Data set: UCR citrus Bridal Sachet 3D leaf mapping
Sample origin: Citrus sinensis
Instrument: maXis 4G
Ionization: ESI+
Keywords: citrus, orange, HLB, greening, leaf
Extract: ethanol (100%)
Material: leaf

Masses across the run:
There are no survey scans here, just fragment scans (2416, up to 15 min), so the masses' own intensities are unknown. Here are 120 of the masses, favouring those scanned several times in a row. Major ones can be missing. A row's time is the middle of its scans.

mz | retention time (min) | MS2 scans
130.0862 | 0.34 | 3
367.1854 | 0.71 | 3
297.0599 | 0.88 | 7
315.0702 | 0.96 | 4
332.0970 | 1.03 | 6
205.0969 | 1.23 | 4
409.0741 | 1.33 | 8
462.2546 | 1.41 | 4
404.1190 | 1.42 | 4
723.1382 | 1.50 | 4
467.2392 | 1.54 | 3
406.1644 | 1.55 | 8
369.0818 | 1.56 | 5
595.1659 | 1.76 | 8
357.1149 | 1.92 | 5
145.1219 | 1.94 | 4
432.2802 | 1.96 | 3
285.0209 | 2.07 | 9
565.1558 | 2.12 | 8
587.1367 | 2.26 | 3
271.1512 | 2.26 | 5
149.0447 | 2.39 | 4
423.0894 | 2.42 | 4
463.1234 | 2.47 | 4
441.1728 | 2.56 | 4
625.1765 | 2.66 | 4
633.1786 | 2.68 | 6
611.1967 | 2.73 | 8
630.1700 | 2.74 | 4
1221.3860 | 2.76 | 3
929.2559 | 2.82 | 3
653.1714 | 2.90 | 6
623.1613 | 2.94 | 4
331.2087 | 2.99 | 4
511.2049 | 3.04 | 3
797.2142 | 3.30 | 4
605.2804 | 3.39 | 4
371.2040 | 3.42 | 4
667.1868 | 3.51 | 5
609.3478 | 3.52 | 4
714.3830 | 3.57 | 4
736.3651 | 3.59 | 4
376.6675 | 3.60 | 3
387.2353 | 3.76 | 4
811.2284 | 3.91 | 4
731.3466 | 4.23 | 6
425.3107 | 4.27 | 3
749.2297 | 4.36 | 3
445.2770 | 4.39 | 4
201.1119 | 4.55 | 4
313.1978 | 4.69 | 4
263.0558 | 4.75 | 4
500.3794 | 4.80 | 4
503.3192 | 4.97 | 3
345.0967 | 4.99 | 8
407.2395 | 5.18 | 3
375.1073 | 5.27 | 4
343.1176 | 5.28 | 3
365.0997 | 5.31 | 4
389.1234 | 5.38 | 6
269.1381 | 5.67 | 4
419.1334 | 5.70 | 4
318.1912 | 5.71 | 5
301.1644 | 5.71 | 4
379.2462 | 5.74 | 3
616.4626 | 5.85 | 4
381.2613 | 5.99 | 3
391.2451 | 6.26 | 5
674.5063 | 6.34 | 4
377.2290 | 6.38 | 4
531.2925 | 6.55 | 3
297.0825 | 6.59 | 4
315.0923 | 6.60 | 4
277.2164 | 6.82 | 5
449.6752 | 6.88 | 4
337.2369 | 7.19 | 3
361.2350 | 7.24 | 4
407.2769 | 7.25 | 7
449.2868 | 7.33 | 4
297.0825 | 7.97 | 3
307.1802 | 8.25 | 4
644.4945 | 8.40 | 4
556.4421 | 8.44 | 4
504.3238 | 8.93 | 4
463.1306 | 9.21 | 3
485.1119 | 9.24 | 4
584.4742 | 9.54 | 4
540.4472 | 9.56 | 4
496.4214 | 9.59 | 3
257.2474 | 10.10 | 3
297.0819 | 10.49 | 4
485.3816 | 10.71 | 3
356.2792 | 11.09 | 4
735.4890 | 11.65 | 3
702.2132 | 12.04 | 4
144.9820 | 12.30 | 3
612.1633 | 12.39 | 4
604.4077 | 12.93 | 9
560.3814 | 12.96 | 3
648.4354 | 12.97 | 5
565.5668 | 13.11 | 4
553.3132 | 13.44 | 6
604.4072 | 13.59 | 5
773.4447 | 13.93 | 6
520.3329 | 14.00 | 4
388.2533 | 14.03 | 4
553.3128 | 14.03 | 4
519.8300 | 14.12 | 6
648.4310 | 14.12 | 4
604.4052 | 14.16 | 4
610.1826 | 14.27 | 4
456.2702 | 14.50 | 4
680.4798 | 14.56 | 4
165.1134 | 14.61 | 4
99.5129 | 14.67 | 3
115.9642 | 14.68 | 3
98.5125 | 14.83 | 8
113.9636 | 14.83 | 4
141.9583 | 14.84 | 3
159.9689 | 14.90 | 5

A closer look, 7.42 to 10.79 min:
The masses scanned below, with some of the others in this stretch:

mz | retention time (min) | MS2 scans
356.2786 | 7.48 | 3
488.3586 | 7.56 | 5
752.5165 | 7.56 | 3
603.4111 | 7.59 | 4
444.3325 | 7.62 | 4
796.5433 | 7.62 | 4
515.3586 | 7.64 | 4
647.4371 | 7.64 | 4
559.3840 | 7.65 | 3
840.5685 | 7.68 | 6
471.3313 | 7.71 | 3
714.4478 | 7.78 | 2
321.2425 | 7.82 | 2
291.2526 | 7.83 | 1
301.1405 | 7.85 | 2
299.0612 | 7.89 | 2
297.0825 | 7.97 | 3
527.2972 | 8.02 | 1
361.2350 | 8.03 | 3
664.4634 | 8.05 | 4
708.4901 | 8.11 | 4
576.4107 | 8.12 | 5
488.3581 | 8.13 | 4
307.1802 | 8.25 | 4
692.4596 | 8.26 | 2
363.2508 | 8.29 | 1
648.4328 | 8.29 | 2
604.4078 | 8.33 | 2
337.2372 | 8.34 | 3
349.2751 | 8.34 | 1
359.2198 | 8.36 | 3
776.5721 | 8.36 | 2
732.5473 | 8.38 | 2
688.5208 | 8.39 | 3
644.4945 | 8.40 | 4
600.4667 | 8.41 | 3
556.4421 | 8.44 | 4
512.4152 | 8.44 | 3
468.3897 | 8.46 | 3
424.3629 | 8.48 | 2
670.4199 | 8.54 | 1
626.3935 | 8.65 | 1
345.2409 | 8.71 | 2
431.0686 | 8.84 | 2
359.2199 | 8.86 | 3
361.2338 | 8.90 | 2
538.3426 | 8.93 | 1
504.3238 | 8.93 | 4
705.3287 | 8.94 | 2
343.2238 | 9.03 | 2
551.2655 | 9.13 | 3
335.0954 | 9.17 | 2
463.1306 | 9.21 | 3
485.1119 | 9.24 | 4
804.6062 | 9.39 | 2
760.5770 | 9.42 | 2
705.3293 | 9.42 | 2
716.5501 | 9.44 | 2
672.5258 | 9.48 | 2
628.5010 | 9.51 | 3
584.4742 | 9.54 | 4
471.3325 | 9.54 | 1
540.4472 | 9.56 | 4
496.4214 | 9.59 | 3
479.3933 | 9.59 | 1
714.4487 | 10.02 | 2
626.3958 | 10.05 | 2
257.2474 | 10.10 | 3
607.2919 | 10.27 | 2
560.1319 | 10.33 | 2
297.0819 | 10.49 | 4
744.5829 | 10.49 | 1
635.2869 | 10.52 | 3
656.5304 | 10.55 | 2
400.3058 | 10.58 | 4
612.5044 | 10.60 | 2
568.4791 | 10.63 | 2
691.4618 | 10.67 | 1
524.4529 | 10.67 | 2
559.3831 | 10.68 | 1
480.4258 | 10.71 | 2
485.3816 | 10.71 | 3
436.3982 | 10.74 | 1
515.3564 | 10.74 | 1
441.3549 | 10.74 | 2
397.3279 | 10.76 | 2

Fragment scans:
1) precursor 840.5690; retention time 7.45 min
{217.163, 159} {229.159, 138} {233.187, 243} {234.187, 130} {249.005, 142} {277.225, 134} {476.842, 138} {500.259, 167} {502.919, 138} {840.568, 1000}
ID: Ion formula C42H82NO15+; adduct and structure open. This scan alone may not settle the call.

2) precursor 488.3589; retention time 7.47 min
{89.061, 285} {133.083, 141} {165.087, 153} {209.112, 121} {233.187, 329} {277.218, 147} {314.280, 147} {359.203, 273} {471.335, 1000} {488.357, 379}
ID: [M+NH4]+ of C26H46O7, probably CC(C)(C)CC(C)(C)c1ccc(OCCOCCOCCOCCOCCOCCO)cc1. Likely class: Benzene and substituted derivatives. This scan alone may not settle the call.
Structure candidates for C26H46O7 [M+NH4]+, most likely first:
- CC(C)(C)CC(C)(C)c1ccc(OCCOCCOCCOCCOCCOCCO)cc1: 0.73
- not listed: 0.27
Fragment ions:
- 359.203 C18H31O7+ (*c1ccc(OCCOCCOCCOCCOCCOCCO)cc1)
- 471.335 C26H47O7+ (loss of NH3)
- 488.357 C26H50NO7+ (precursor)

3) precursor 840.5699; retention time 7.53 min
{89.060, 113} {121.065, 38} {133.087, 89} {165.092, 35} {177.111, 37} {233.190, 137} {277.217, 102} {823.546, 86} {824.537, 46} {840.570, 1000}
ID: Best ion formula, uncertain: C42H82NO15+.
Fragment ions:
- 89.060 C4H9O2+
- 121.065 C8H9O+
- 133.087 C6H13O3+
- 165.092 C10H13O2+
- 177.111 C8H17O4+
- 233.190 C16H25O+
- 277.217 C18H29O2+
- 823.546 C42H79O15+ (loss of NH3)
- 824.537 C41H78NO15+ (loss of CH4)
- 840.570 C42H82NO15+ (precursor)

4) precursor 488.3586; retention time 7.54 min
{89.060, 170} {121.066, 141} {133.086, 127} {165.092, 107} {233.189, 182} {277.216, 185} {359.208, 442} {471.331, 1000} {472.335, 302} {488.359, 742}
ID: [M+NH4]+ of C26H46O7, probably CC(C)(C)CC(C)(C)c1ccc(OCCOCCOCCOCCOCCOCCO)cc1. Likely class: Benzene and substituted derivatives.
Structure candidates for C26H46O7 [M+NH4]+, most likely first:
- CC(C)(C)CC(C)(C)c1ccc(OCCOCCOCCOCCOCCOCCO)cc1: 0.76
- not listed: 0.24
Fragment ions:
- 233.189 C16H25O+ (*CCOc1ccc(C(C)(C)CC(C)(C)C)cc1)
- 359.208 C18H31O7+ (*c1ccc(OCCOCCOCCOCCOCCOCCO)cc1)
- 471.331 C26H47O7+ (loss of NH3)
- 488.359 C26H50NO7+ (precursor)

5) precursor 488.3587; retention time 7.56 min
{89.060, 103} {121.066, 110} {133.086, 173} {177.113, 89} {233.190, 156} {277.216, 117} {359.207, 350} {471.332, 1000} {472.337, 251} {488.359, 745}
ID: [M+NH4]+ of C26H46O7, probably CC(C)(C)CC(C)(C)c1ccc(OCCOCCOCCOCCOCCOCCO)cc1.
Structure candidates for C26H46O7 [M+NH4]+, most likely first:
- CC(C)(C)CC(C)(C)c1ccc(OCCOCCOCCOCCOCCOCCO)cc1: 0.76
- not listed: 0.24
Fragment ions:
- 233.190 C16H25O+ (*CCOc1ccc(C(C)(C)CC(C)(C)C)cc1)
- 359.207 C18H31O7+ (*c1ccc(OCCOCCOCCOCCOCCOCCO)cc1)
- 471.332 C26H47O7+ (loss of NH3)
- 488.359 C26H50NO7+ (precursor)

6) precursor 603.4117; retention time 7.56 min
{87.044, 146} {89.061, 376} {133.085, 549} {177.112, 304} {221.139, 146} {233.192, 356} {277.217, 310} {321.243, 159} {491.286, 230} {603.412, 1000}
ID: Likely formula C32H58O10 ([M+H]+, ion C32H59O10+). This scan alone may not settle the call.
Structure candidates for C32H58O10 [M+H]+, most likely first:
- Igepal CA, CC(C)(C)CC(C)(C)c1ccc(OCCOCCOCCOCCOCCOCCOCCOCCOCCO)cc1: 0.21
- not listed: 0.79
Fragment ions:
- 87.044 C4H7O2+
- 89.061 C4H9O2+
- 133.085 C6H13O3+
- 177.112 C8H17O4+
- 221.139 C10H21O5+
- 277.217 C18H29O2+
- 321.243 C20H33O3+
- 491.286 C24H43O10+
- 603.412 C32H59O10+ (precursor)

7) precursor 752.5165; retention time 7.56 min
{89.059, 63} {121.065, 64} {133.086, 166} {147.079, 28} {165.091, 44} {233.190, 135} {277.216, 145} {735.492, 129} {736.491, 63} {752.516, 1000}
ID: Tentatively CC(C)(C)CC(C)(C)c1ccc(OCCOCCOCCOCCOCCOCCOCCOCCOCCOCCOCCOCCO)cc1 or a related isomer (C38H70O13, [M+NH4]+).
Structure candidates for C38H70O13 [M+NH4]+, most likely first:
- CC(C)(C)CC(C)(C)c1ccc(OCCOCCOCCOCCOCCOCCOCCOCCOCCOCCOCCOCCO)cc1: 0.29
- CCCCCCCCc1ccc(OCCOCCOCCOCCOCCOCCOCCOCCOCCOCCOCCOCCO)cc1: 0.12
- not listed: 0.59
Fragment ions:
- 89.059 C4H9O2+
- 121.065 C8H9O+
- 133.086 C6H13O3+
- 147.079 C10H11O+
- 165.091 C10H13O2+
- 233.190 C16H25O+
- 277.216 C18H29O2+
- 735.492 C38H71O13+ (loss of NH3)
- 752.516 C38H74NO13+ (precursor)

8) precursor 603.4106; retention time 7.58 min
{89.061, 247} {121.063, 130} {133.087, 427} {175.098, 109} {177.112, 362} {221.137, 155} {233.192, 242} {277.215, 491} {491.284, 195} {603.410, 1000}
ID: Likely formula C32H58O10 ([M+H]+, ion C32H59O10+). This scan alone may not settle the call.
Structure candidates for C32H58O10 [M+H]+, most likely first:
- Igepal CA, CC(C)(C)CC(C)(C)c1ccc(OCCOCCOCCOCCOCCOCCOCCOCCOCCO)cc1: 0.21
- not listed: 0.79
Fragment ions:
- 121.063 C8H9O+
- 133.087 C6H13O3+
- 177.112 C8H17O4+
- 221.137 C10H21O5+
- 277.215 C18H29O2+
- 491.284 C24H43O10+
- 603.410 C32H59O10+ (precursor)

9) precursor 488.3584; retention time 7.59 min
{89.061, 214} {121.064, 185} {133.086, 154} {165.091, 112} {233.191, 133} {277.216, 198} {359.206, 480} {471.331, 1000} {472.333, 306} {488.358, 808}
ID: [M+NH4]+ of C26H46O7, probably CC(C)(C)CC(C)(C)c1ccc(OCCOCCOCCOCCOCCOCCO)cc1. Likely class: Benzene and substituted derivatives.
Structure candidates for C26H46O7 [M+NH4]+, most likely first:
- CC(C)(C)CC(C)(C)c1ccc(OCCOCCOCCOCCOCCOCCO)cc1: 0.76
- not listed: 0.24
Fragment ions:
- 121.064 C8H9O+
- 165.091 C10H13O2+
- 233.191 C16H25O+ (*CCOc1ccc(C(C)(C)CC(C)(C)C)cc1)
- 359.206 C18H31O7+ (*c1ccc(OCCOCCOCCOCCOCCOCCO)cc1)
- 471.331 C26H47O7+ (loss of NH3)
- 488.358 C26H50NO7+ (precursor)

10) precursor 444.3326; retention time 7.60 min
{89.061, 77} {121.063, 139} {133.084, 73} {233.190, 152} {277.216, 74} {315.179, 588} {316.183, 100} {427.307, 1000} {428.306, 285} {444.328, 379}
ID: [M+NH4]+ of C24H42O6, probably CC(C)(C)CC(C)(C)c1ccc(OCCOCCOCCOCCOCCO)cc1. Likely class: Benzene and substituted derivatives.
Structure candidates for C24H42O6 [M+NH4]+, most likely first:
- CC(C)(C)CC(C)(C)c1ccc(OCCOCCOCCOCCOCCO)cc1: 0.74
- CCCCCC(C)(C)c1ccc(OCCOCCOCCOCCOCCO)cc1: 0.05
- not listed: 0.21
Fragment ions:
- 121.063 C8H9O+
- 233.190 C16H25O+ (*CCOc1ccc(C(C)(C)CC(C)(C)C)cc1)
- 315.179 C16H27O6+ (*c1ccc(OCCOCCOCCOCCOCCO)cc1)
- 427.307 C24H43O6+ (loss of NH3)
- 444.328 C24H46NO6+ (precursor)

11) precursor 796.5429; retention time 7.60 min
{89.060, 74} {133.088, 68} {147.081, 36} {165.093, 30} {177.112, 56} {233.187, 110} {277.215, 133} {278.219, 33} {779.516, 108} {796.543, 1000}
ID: Ion formula C40H78NO14+; adduct and structure open.
Fragment ions:
- 89.060 C4H9O2+
- 147.081 C10H11O+
- 177.112 C8H17O4+
- 233.187 C16H25O+
- 277.215 C18H29O2+
- 779.516 C40H75O14+ (loss of NH3)
- 796.543 C40H78NO14+ (precursor)

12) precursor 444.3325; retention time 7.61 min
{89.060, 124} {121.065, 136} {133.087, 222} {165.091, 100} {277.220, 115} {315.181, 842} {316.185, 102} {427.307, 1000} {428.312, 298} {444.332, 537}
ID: Ion formula C24H46NO6+; adduct and structure open. Likely class: Benzene and substituted derivatives.
Fragment ions:
- 121.065 C8H9O+
- 165.091 C10H13O2+
- 315.181 C16H27O6+
- 427.307 C24H43O6+ (loss of NH3)
- 444.332 C24H46NO6+ (precursor)

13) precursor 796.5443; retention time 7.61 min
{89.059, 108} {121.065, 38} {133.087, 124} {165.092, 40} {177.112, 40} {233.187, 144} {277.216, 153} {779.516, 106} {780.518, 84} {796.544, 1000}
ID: Tentatively Triton X-100.13, CC(C)(C)CC(C)(C)c1ccc(OCCOCCOCCOCCOCCOCCOCCOCCOCCOCCOCCOCCOCCO)cc1 or a related isomer (C40H74O14, [M+NH4]+).
Structure candidates for C40H74O14 [M+NH4]+, most likely first:
- Triton X-100.13, CC(C)(C)CC(C)(C)c1ccc(OCCOCCOCCOCCOCCOCCOCCOCCOCCOCCOCCOCCOCCO)cc1: 0.32
- CCCCCCCCc1ccc(OCCOCCOCCOCCOCCOCCOCCOCCOCCOCCOCCOCCOCCO)cc1: 0.11
- not listed: 0.57
Fragment ions:
- 89.059 C4H9O2+
- 121.065 C8H9O+
- 133.087 C6H13O3+
- 177.112 C8H17O4+
- 277.216 C18H29O2+
- 779.516 C40H75O14+ (loss of NH3)
- 796.544 C40H78NO14+ (precursor)

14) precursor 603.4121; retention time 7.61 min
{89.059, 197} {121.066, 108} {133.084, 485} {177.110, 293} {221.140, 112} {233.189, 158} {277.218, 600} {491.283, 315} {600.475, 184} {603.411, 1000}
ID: Likely formula C32H58O10 ([M+H]+, ion C32H59O10+). This scan alone may not settle the call.
Structure candidates for C32H58O10 [M+H]+, most likely first:
- Igepal CA, CC(C)(C)CC(C)(C)c1ccc(OCCOCCOCCOCCOCCOCCOCCOCCOCCO)cc1: 0.21
- not listed: 0.79
Fragment ions:
- 89.059 C4H9O2+
- 133.084 C6H13O3+
- 177.110 C8H17O4+
- 221.140 C10H21O5+
- 233.189 C16H25O+
- 277.218 C18H29O2+
- 491.283 C24H43O10+
- 603.411 C32H59O10+ (precursor)

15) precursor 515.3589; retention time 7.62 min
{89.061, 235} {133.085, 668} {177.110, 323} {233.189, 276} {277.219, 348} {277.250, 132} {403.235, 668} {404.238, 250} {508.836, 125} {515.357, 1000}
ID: Best ion formula, uncertain: C28H51O8+. This scan alone may not settle the call.
Structure candidates for C28H50O8 [M+H]+, most likely first:
- CC(C)(C)CC(C)(C)c1ccc(OCCOCCOCCOCCOCCOCCOCCO)cc1: 0.24
- CCCCCCCCc1ccc(OCCOCCOCCOCCOCCOCCOCCO)cc1: 0.20
- CCCCCCCCc1ccc(C(O)COCCOCCOCCOCCOCCOCCO)cc1: 0.03
- CCCCCC(C)(C)c1ccc(OCCOCCOCCOCCOCCOCCOCCO)cc1: 0.03
- not listed: 0.50
Fragment ions:
- 233.189 C16H25O+
- 277.250 C19H33O+
- 403.235 C20H35O8+
- 515.357 C28H51O8+ (precursor)

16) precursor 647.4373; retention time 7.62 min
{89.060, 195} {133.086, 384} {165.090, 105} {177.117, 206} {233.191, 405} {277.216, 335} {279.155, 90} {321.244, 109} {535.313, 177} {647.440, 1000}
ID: Best ion formula, uncertain: C34H63O11+.
Structure candidates for C34H62O11 [M+H]+, most likely first:
- Oxtoxynol-10, CC(C)(C)CC(C)(C)c1ccc(OCCOCCOCCOCCOCCOCCOCCOCCOCCOCCO)cc1: 0.14
- CC(C)(C)c1ccc(OCCOCCOCCOCCOCCOCCOCCOCCOCCOCCO)c(C(C)(C)C)c1: 0.10
- CCCCCCCCc1ccc(C(O)COCCOCCOCCOCCOCCOCCOCCOCCOCCO)cc1: 0.05
- CCCCCCCCc1ccc(OCCOCCOCCOCCOCCOCCOCCOCCOCCOCCO)cc1: 0.03
- not listed: 0.68
Fragment ions:
- 89.060 C4H9O2+
- 133.086 C6H13O3+
- 165.090 C10H13O2+
- 233.191 C16H25O+
- 277.216 C18H29O2+
- 321.244 C20H33O3+
- 535.313 C26H47O11+
- 647.440 C34H63O11+ (precursor)

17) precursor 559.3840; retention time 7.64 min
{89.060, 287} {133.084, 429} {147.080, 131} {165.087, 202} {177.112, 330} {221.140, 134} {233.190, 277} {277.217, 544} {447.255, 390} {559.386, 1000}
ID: Likely formula C30H54O9 ([M+H]+, ion C30H55O9+).
Structure candidates for C30H54O9 [M+H]+, most likely first:
- Anapoe-X-114, CC(C)(C)CC(C)(C)c1ccc(OCCOCCOCCOCCOCCOCCOCCOCCO)cc1: 0.46
- not listed: 0.54
Fragment ions:
- 89.060 C4H9O2+
- 133.084 C6H13O3+
- 147.080 C10H11O+
- 177.112 C8H17O4+
- 233.190 C16H25O+
- 277.217 C18H29O2+
- 447.255 C22H39O9+
- 559.386 C30H55O9+ (precursor)

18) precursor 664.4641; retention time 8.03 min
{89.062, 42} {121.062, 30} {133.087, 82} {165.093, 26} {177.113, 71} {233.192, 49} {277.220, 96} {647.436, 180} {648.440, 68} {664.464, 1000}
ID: Ion formula C34H66NO11+; adduct and structure open. Likely class: Benzene and substituted derivatives.
Fragment ions:
- 177.113 C8H17O4+
- 647.436 C34H63O11+ (loss of NH3)
- 664.464 C34H66NO11+ (precursor)

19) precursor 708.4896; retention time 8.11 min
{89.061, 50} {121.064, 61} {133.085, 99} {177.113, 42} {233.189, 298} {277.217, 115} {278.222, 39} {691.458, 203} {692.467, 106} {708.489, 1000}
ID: Likely formula C36H66O12 ([M+NH4]+, ion C36H70NO12+).
Structure candidates for C36H66O12 [M+NH4]+, most likely first:
- Octoxynol-11, CC(C)(C)CC(C)(C)c1ccc(OCCOCCOCCOCCOCCOCCOCCOCCOCCOCCOCCO)cc1: 0.51
- CCCCCCCCc1ccc(OCCOCCOCCOCCOCCOCCOCCOCCOCCOCCOCCO)cc1: 0.11
- not listed: 0.38
Fragment ions:
- 121.064 C8H9O+
- 133.085 C6H13O3+
- 177.113 C8H17O4+
- 233.189 C16H25O+
- 277.217 C18H29O2+
- 691.458 C36H67O12+ (loss of NH3)
- 708.489 C36H70NO12+ (precursor)

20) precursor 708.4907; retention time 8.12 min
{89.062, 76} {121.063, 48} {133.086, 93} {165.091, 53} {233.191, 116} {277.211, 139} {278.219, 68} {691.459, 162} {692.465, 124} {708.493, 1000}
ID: Likely formula C36H66O12 ([M+NH4]+, ion C36H70NO12+).
Structure candidates for C36H66O12 [M+NH4]+, most likely first:
- Octoxynol-11, CC(C)(C)CC(C)(C)c1ccc(OCCOCCOCCOCCOCCOCCOCCOCCOCCOCCOCCO)cc1: 0.51
- CCCCCCCCc1ccc(OCCOCCOCCOCCOCCOCCOCCOCCOCCOCCOCCO)cc1: 0.11
- not listed: 0.38
Fragment ions:
- 121.063 C8H9O+
- 133.086 C6H13O3+
- 165.091 C10H13O2+
- 233.191 C16H25O+
- 691.459 C36H67O12+ (loss of NH3)
- 708.493 C36H70NO12+ (precursor)

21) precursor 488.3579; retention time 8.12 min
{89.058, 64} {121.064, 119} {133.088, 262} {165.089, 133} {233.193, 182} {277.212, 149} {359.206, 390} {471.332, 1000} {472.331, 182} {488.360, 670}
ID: Ion formula C26H50NO7+; adduct and structure open. Likely class: Benzene and substituted derivatives.
Fragment ions:
- 121.064 C8H9O+
- 165.089 C10H13O2+
- 359.206 C18H31O7+
- 471.332 C26H47O7+ (loss of NH3)
- 488.360 C26H50NO7+ (precursor)

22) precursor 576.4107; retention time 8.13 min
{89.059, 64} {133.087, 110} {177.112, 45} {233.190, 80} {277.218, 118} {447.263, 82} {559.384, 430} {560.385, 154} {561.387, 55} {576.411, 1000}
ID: Ion formula C30H58NO9+; adduct and structure open. Likely class: Benzene and substituted derivatives.
Fragment ions:
- 89.059 C4H9O2+
- 177.112 C8H17O4+
- 233.190 C16H25O+
- 277.218 C18H29O2+
- 559.384 C30H55O9+ (loss of NH3)
- 576.411 C30H58NO9+ (precursor)

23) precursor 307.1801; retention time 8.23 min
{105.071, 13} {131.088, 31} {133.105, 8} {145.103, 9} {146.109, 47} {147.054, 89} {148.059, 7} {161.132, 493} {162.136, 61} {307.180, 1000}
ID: Putatively Fenazaquin (C20H22N2O, [M+H]+): CC(C)(C)c1ccc(CCOc2ncnc3ccccc23)cc1.
Fragment ions:
- 105.071 C8H9+
- 147.054 C8H7N2O+ (*Oc1ncnc2ccccc12)
- 161.132 C12H17+ (*CCc1ccc(C(C)(C)C)cc1)
- 307.180 C20H23N2O+ (precursor)

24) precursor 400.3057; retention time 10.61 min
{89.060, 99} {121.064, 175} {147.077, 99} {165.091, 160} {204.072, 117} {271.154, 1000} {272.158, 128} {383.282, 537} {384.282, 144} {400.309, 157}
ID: Tentatively Triton X-45(n=4), CC(C)(C)CC(C)(C)c1ccc(OCCOCCOCCOCCO)cc1 (C22H38O5, [M+NH4]+). Likely class: Benzene and substituted derivatives.
Structure candidates for C22H38O5 [M+NH4]+, most likely first:
- Triton X-45(n=4), CC(C)(C)CC(C)(C)c1ccc(OCCOCCOCCOCCO)cc1: 0.68
- not listed: 0.32
Fragment ions:
- 121.064 C8H9O+
- 165.091 C10H13O2+
- 271.154 C14H23O5+
- 400.309 C22H42NO5+ (precursor)

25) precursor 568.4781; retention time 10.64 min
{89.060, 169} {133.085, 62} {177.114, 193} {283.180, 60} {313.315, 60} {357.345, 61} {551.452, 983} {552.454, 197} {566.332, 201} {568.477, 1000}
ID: Tentatively CCCCCCCCCCCCCCCCOCCOCCOCCOCCOCCOCCOCCO or a related isomer (C30H62O8, [M+NH4]+). Likely class: Organooxygen compounds. This scan alone may not settle the call.
Fragment ions:
- 551.452 C30H63O8+ (loss of NH3)
- 568.477 C30H66NO8+ (precursor)

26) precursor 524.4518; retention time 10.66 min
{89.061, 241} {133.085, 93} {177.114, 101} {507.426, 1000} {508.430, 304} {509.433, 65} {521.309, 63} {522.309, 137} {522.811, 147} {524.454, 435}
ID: Best ion formula, uncertain: C28H62NO7+.
Structure candidates for C28H58O7 [M+NH4]+, most likely first:
- CCCCCCCCCCCCCCCCOCCOCCOCCOCCOCCOCCO: 0.44
- not listed: 0.56
Fragment ions:
- 507.426 C28H59O7+ (loss of NH3)
- 524.454 C28H62NO7+ (precursor)

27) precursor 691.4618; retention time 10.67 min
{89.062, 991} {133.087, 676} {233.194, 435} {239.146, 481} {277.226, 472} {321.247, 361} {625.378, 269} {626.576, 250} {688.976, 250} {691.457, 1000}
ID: Best ion formula, uncertain: C36H67O12+. This scan alone may not settle the call. Much of the strong signal is not assigned to this ion.

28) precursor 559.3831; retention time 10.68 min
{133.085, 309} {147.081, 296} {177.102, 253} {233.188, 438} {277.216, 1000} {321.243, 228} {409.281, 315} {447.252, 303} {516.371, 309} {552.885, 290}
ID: Best ion formula, uncertain: C30H55O9+. This scan alone may not settle the call.

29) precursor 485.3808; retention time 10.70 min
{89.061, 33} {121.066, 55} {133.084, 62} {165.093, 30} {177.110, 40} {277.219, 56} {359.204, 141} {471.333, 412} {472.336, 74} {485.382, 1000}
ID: Ion formula C26H54NaO6+; adduct and structure open. Another ion of the same compound would help confirm this.

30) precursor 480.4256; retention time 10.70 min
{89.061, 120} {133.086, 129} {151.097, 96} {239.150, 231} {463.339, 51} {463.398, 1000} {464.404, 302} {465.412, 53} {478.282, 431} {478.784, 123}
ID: Likely formula C26H54O6 ([M+NH4]+, ion C26H58NO6+). This scan alone may not settle the call.
Structure candidates for C26H54O6 [M+NH4]+, most likely first:
- 2-[2-[2-[2-(2-hexadecoxyethoxy)ethoxy]ethoxy]ethoxy]ethanol, CCCCCCCCCCCCCCCCOCCOCCOCCOCCOCCO: 0.36
- not listed: 0.64
Fragment ions:
- 151.097 C6H15O4+
- 239.150 C10H23O6+
- 463.398 C26H55O6+ (loss of NH3)

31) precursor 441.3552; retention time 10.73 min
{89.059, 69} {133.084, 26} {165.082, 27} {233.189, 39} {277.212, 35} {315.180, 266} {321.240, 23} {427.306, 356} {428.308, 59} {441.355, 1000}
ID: Ion formula C24H50NaO5+; adduct and structure open. Another ion of the same compound would help confirm this.

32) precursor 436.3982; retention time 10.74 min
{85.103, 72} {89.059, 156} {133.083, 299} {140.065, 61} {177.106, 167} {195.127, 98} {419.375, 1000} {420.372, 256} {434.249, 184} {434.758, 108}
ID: Tentatively 2-[2-[2-(2-hexadecoxyethoxy)ethoxy]ethoxy]ethanol, CCCCCCCCCCCCCCCCOCCOCCOCCOCCO or a related isomer (C24H50O5, [M+NH4]+).
Fragment ions:
- 419.375 C24H51O5+ (loss of NH3)

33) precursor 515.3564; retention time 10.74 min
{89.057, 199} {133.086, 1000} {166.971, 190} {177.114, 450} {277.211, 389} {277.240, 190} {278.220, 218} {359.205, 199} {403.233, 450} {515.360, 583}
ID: Best ion formula, uncertain: C28H51O8+. This scan alone may not settle the call.

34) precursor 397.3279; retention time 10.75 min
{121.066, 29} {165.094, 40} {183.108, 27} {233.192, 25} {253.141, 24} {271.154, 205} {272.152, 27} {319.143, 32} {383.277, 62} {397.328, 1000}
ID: Ion formula C22H46NaO4+; adduct and structure open. Another ion of the same compound would help confirm this.

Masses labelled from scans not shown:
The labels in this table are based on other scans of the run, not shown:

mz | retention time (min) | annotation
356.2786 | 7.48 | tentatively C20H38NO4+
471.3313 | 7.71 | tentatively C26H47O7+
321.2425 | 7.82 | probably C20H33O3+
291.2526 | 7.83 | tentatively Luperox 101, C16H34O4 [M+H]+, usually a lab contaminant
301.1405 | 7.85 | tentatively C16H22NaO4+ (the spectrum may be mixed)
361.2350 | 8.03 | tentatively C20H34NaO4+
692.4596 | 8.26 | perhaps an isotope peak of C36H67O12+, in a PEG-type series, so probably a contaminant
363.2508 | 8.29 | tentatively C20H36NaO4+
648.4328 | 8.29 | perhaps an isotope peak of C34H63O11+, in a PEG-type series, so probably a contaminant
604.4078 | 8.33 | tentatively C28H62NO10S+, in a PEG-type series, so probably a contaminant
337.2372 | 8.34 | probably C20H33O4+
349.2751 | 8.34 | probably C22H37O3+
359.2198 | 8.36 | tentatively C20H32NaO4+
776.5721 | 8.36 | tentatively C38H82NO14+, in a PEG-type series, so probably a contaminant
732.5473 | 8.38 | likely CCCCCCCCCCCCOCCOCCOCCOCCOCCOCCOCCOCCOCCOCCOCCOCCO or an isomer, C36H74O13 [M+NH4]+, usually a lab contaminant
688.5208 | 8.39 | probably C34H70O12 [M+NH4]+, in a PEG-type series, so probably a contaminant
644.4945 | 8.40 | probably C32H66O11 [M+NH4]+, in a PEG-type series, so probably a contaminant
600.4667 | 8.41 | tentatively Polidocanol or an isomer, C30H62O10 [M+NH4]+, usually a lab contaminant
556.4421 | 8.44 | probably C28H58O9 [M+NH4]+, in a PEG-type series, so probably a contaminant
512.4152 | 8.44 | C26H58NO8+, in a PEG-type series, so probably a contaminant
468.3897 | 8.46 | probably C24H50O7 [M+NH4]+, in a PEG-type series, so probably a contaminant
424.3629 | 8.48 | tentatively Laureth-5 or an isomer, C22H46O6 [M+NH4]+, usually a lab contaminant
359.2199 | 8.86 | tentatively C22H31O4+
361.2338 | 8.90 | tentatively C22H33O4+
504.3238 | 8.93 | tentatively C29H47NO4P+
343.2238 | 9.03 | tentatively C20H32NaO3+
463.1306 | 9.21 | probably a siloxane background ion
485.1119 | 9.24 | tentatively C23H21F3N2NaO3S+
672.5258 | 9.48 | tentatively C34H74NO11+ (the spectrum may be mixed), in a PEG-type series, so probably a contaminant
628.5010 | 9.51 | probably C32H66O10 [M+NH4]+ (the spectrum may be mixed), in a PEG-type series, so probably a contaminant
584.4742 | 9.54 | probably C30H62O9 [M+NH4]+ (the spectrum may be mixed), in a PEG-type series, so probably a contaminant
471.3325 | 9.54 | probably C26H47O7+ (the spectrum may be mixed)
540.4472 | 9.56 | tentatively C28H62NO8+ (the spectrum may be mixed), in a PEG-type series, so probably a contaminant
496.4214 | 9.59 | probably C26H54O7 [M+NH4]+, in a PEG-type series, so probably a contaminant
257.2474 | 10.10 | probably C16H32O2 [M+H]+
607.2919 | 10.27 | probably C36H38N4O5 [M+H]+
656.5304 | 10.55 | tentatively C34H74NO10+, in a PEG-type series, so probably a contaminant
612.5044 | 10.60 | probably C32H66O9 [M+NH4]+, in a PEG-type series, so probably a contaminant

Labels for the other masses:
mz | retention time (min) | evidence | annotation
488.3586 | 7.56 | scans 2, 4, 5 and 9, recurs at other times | likely CC(C)(C)CC(C)(C)c1ccc(OCCOCCOCCOCCOCCOCCO)cc1, C26H46O7 [M+NH4]+, usually a lab contaminant (perhaps background, or a peak's tail)
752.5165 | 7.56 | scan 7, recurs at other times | tentatively CC(C)(C)CC(C)(C)c1ccc(OCCOCCOCCOCCOCCOCCOCCOCCOCCOCCOCCOCCO)cc1 or an isomer, C38H70O13 [M+NH4]+, usually a lab contaminant (perhaps background, or a peak's tail)
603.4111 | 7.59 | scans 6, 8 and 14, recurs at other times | probably C32H58O10 [M+H]+ (perhaps background, or a peak's tail)
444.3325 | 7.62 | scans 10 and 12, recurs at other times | likely CC(C)(C)CC(C)(C)c1ccc(OCCOCCOCCOCCOCCO)cc1, C24H42O6 [M+NH4]+, usually a lab contaminant (perhaps background, or a peak's tail)
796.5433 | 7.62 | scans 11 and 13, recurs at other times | tentatively Triton X-100.13 or an isomer, C40H74O14 [M+NH4]+, usually a lab contaminant (perhaps background, or a peak's tail)
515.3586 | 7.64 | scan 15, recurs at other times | tentatively C28H51O8+ (perhaps background, or a peak's tail)
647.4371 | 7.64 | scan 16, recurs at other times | tentatively C34H63O11+ (perhaps background, or a peak's tail)
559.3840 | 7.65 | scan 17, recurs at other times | probably C30H54O9 [M+H]+ (perhaps background, or a peak's tail)
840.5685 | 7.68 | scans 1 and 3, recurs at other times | probably C42H82NO15+ (perhaps background, or a peak's tail)
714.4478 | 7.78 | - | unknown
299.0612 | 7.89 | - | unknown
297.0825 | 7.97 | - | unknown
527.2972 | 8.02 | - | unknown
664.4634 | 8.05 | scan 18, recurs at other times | C34H66NO11+ (perhaps background, or a peak's tail)
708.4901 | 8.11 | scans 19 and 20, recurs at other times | probably C36H66O12 [M+NH4]+ (perhaps background, or a peak's tail)
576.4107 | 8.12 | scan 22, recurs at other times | C30H58NO9+ (perhaps background, or a peak's tail)
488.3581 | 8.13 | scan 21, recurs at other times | C26H50NO7+ (perhaps background, or a peak's tail)
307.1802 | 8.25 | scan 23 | putatively Fenazaquin, C20H22N2O [M+H]+
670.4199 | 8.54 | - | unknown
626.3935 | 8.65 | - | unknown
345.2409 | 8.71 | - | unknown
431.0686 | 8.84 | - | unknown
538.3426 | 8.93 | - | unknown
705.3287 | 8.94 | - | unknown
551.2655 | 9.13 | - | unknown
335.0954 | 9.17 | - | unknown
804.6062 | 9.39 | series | likely a PEG-type polymer or detergent, one of a series with steps of C2H4O
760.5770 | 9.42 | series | likely a PEG-type polymer or detergent, one of a series with steps of C2H4O
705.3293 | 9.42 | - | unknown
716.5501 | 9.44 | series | likely a PEG-type polymer or detergent, one of a series with steps of C2H4O
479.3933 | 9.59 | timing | probably [M+H]+ of the molecule that gives 496.4214 (C26H54O7), in a PEG-type series, so probably a contaminant
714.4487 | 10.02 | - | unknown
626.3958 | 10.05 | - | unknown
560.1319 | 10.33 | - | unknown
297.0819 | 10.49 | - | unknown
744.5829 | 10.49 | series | likely a PEG-type polymer or detergent, one of a series with steps of C2H4O
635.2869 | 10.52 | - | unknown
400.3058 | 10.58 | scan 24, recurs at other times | tentatively Triton X-45(n=4), C22H38O5 [M+NH4]+, usually a lab contaminant (perhaps background, or a peak's tail)
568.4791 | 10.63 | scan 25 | tentatively CCCCCCCCCCCCCCCCOCCOCCOCCOCCOCCOCCOCCO or an isomer, C30H62O8 [M+NH4]+, usually a lab contaminant
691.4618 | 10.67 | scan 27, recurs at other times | tentatively C36H67O12+ (the spectrum may be mixed) (perhaps background, or a peak's tail)
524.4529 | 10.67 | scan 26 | tentatively C28H62NO7+, in a PEG-type series, so probably a contaminant
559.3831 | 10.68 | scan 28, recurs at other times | tentatively C30H55O9+ (perhaps background, or a peak's tail)
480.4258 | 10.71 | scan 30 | probably C26H54O6 [M+NH4]+, in a PEG-type series, so probably a contaminant
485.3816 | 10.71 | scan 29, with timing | probably [M+Na]+ of the molecule that gives 480.4258 (C26H54O6), in a PEG-type series, so probably a contaminant
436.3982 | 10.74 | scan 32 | tentatively 2-[2-[2-(2-hexadecoxyethoxy)ethoxy]ethoxy]ethanol or an isomer, C24H50O5 [M+NH4]+, usually a lab contaminant
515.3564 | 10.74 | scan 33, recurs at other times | tentatively C28H51O8+ (perhaps background, or a peak's tail)
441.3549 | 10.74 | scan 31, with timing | probably [M+Na]+ of the molecule that gives 436.3982 (C24H50O5), usually a lab contaminant
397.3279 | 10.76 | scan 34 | probably C22H46NaO4+

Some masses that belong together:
- At 9.59 min, 2 masses probably come from one molecule, C26H54O7, in a PEG-type series, so probably a contaminant: 496.4214 [M+NH4]+ and 479.3933 [M+H]+.
- At 10.71 min, 2 masses probably come from one molecule, C26H54O6, in a PEG-type series, so probably a contaminant: 480.4258 [M+NH4]+ and 485.3816 [M+Na]+.
- At 10.74 min, 2 masses probably come from one molecule, tentatively 2-[2-[2-(2-hexadecoxyethoxy)ethoxy]ethoxy]ethanol or an isomer (C24H50O5), usually a lab contaminant: 436.3982 [M+NH4]+ and 441.3549 [M+Na]+.